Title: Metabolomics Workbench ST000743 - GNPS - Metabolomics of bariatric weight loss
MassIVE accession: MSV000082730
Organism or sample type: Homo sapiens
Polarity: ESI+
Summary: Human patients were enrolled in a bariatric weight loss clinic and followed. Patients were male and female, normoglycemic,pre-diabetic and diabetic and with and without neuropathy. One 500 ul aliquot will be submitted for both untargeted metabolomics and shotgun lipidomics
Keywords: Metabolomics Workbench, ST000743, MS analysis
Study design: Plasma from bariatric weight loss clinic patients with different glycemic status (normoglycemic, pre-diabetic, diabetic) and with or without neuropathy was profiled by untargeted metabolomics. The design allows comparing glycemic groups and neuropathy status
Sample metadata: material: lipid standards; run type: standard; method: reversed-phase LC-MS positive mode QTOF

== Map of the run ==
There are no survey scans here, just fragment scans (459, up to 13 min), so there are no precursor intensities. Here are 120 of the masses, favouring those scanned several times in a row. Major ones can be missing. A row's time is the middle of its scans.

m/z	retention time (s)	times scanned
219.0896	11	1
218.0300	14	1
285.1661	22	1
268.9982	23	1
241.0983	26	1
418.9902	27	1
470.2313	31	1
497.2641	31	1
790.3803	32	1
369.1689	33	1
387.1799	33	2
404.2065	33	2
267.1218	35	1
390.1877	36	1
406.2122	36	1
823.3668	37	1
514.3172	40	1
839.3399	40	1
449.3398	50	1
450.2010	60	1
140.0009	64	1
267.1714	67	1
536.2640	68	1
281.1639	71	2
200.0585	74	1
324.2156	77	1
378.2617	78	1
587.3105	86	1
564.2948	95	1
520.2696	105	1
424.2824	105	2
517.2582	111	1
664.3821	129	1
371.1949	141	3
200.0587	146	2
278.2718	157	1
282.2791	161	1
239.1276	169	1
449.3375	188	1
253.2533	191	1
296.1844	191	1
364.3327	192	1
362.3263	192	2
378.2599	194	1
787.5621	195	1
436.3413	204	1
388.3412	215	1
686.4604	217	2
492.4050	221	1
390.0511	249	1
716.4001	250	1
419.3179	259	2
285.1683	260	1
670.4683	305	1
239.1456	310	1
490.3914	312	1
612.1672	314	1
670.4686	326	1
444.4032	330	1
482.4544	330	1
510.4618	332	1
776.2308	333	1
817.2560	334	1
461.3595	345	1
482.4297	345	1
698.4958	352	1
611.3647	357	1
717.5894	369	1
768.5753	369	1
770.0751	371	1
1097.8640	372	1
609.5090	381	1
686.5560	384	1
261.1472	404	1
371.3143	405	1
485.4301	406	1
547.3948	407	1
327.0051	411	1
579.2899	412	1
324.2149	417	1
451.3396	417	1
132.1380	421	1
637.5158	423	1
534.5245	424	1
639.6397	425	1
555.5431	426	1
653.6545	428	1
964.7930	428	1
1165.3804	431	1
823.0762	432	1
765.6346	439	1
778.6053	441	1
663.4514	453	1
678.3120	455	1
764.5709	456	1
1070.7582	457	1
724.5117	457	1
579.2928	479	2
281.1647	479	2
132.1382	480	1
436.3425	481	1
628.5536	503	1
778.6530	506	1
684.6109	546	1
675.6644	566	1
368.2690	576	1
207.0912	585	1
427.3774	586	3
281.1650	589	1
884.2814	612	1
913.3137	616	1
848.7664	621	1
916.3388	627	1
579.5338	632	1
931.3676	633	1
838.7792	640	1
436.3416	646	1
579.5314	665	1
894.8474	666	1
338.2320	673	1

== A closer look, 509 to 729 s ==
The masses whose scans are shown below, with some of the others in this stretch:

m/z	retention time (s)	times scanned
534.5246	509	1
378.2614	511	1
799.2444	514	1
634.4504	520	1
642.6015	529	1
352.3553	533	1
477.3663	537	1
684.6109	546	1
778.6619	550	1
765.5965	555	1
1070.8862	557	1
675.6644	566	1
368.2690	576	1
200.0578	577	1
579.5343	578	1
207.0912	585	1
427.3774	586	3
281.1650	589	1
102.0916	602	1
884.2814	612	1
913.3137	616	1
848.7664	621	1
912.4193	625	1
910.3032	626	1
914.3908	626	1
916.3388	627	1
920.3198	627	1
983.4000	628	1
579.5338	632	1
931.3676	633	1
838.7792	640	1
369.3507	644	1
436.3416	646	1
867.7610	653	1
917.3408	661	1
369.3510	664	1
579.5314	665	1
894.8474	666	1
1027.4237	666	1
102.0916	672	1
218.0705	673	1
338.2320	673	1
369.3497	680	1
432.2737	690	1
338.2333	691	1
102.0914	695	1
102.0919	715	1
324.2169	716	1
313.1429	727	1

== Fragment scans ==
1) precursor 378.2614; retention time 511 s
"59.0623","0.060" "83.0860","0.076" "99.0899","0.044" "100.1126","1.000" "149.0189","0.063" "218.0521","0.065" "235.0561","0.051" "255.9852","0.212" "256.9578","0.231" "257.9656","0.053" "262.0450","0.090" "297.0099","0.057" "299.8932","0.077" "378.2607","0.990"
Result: By mass alone: 100.1126 C6H14N+, 83.0860 C6H11+.

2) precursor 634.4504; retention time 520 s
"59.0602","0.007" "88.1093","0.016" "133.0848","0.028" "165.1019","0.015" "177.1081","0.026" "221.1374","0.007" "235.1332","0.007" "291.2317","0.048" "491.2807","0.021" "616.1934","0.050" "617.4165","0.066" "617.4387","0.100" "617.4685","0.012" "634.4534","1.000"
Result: Tentative composition C33H64NO10+. This spectrum alone may not be enough to confirm it.

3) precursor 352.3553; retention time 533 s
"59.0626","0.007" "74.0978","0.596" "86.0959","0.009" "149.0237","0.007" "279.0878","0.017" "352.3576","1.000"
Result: Tentative composition C23H46NO+. This scan alone may not settle the call.

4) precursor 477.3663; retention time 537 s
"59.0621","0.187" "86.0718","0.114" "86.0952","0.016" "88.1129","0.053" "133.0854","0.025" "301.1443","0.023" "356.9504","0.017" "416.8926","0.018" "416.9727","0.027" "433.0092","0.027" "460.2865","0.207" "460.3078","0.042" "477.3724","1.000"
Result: By mass alone: 88.1129 C5H14N+, 86.0952 C5H12N+.

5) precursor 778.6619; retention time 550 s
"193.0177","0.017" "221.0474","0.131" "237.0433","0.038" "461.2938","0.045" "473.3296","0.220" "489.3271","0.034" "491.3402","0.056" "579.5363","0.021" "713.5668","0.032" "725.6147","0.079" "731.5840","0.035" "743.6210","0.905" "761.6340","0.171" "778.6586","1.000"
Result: Precursor loses NH3 to 761.6340, H2O + NH3 to 743.6210.

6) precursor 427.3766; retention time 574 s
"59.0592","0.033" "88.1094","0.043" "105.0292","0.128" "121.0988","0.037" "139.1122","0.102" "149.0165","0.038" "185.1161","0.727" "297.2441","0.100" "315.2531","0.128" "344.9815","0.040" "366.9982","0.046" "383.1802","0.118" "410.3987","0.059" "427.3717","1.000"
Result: By mass alone: 139.1122 C9H15O+. Formula candidates: C26H51O4+, score 0.46.

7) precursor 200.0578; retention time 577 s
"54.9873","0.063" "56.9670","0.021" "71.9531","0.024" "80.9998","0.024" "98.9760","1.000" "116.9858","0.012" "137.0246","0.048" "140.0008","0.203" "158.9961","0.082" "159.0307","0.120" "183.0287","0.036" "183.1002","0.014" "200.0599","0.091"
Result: Likely calcium adduct ion: CaC7H14NO3+.

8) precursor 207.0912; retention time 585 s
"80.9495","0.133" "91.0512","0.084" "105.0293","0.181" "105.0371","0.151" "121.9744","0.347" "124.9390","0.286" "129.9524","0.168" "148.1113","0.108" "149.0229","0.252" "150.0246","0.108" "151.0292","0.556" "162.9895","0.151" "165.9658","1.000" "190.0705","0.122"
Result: Likely calcium adduct ion: CaC8H18NONa+.

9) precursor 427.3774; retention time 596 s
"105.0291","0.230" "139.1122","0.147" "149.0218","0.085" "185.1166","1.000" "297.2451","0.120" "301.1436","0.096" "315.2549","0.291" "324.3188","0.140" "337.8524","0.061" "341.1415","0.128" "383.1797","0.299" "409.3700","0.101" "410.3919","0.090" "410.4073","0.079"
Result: Formula candidates: C26H51O4+, score 0.87. If right, neutral C26H50O4, [M+H]+. If C26H51O4+: fragment formulas: 409.3700 C26H49O3+, 315.2549 C18H35O4+, 185.1166 C10H17O3+, 139.1122 C9H15O+.

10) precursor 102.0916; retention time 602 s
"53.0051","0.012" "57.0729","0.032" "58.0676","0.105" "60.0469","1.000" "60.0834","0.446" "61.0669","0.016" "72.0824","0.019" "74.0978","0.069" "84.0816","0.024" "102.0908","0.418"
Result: Tentative composition C5H12NO+.

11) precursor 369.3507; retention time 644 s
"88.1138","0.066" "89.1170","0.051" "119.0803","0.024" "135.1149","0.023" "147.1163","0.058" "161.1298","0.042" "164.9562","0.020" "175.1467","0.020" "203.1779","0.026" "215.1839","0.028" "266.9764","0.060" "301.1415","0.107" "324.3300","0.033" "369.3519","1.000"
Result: Composition C27H45+; not identified further.

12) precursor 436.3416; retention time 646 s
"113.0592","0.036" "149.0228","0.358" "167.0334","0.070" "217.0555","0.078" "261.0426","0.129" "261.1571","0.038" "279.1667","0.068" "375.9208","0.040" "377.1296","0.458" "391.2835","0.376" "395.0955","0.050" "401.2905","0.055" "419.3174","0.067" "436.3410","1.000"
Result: Tentative composition C26H46NO4+. This spectrum alone may not be enough to confirm it.
Peak formulas, by exact mass: 436.3410 = C26H46NO4+ (precursor); 419.3174 = C26H43O4+ (NH3 lost); 391.2835 = C24H39O4+ (C2H7N lost); 167.0334 = C8H7O4+; 149.0228 = C8H5O3+; 113.0592 = C6H9O2+

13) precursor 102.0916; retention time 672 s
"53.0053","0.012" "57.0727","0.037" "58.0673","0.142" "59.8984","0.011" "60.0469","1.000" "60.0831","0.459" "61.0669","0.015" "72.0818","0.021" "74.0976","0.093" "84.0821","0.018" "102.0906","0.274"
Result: Tentative composition C5H12NO+.

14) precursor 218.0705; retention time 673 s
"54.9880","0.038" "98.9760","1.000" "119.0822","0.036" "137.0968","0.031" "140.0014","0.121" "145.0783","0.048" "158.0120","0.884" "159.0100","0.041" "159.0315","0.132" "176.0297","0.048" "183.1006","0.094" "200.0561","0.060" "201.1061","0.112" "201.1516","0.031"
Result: Likely calcium adduct ion: CaC7H16NO4+.

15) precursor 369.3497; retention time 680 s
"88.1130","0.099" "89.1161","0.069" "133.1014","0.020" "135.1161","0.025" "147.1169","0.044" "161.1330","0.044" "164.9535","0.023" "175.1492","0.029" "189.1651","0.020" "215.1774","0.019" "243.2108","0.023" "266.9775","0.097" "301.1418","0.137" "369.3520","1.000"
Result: Composition C27H45+; not identified further.

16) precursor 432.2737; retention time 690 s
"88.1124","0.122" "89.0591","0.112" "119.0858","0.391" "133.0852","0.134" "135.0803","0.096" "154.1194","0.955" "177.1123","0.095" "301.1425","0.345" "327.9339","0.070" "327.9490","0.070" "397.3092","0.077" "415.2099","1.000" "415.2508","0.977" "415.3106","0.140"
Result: By mass alone: 119.0858 C9H11+, 89.0591 C4H9O2+, 88.1124 C5H14N+.

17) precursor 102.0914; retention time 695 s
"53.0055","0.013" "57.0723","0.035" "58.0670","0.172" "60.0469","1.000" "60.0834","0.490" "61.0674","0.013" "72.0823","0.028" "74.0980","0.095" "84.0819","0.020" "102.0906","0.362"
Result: Tentative composition C5H12NO+.

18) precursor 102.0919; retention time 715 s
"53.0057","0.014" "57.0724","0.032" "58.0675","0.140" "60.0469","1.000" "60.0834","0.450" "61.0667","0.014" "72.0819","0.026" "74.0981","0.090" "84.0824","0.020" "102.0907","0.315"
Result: Tentative composition C5H12NO+.

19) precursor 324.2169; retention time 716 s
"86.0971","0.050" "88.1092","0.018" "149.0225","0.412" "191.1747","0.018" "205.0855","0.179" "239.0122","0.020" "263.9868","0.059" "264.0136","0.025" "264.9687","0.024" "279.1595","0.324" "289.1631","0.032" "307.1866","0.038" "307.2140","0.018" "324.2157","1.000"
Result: Precursor loses C2H7N to 279.1595. Formula candidates: C18H30NO4+, score 0.61. If C18H30NO4+: assigned ions: 279.1595 C16H23O4+, 149.0225 C8H5O3+.

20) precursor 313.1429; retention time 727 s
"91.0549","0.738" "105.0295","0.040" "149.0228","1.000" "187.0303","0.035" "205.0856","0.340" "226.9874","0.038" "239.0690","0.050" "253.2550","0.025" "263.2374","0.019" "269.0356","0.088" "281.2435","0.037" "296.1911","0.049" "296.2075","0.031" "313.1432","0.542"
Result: Formula candidates: C19H21O4+, score 0.88. If right, neutral C19H20O4, [M+H]+. If C19H21O4+: fragments: 239.0690 C15H11O3+, 205.0856 C12H13O3+, 149.0228 C8H5O3+, 91.0549 C7H7+.

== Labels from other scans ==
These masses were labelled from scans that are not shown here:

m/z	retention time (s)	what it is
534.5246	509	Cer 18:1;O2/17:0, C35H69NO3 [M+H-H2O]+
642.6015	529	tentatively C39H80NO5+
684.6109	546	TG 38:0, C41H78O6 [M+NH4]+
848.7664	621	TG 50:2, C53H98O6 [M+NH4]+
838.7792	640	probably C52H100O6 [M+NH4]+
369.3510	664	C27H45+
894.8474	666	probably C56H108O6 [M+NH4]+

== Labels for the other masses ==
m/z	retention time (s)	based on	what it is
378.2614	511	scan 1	not assigned
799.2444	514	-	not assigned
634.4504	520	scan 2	tentatively C33H64NO10+
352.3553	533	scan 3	tentatively C23H46NO+
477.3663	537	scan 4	not assigned
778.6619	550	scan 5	not assigned
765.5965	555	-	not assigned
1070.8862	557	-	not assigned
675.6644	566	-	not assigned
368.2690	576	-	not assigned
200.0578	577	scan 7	probably a calcium adduct ion
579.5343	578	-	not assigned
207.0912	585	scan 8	probably a calcium adduct ion
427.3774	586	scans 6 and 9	not assigned
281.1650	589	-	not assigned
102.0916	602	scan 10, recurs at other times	tentatively C5H12NO+ (perhaps background, or a peak's tail)
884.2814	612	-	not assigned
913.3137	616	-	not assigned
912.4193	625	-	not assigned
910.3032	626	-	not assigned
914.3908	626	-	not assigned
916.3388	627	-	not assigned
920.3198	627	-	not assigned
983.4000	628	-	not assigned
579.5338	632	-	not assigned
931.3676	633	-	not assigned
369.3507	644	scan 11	probably C27H45+
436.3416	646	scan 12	tentatively C26H46NO4+
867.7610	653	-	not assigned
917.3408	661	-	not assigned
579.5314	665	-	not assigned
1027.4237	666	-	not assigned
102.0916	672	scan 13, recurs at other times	tentatively C5H12NO+ (perhaps background, or a peak's tail)
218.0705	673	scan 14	probably a calcium adduct ion
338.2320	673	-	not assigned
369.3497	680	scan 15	probably C27H45+
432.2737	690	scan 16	not assigned
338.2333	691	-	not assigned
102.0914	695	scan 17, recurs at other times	tentatively C5H12NO+ (perhaps background, or a peak's tail)
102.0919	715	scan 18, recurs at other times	tentatively C5H12NO+ (perhaps background, or a peak's tail)
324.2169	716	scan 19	not assigned
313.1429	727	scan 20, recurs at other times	not assigned (perhaps background, or a peak's tail)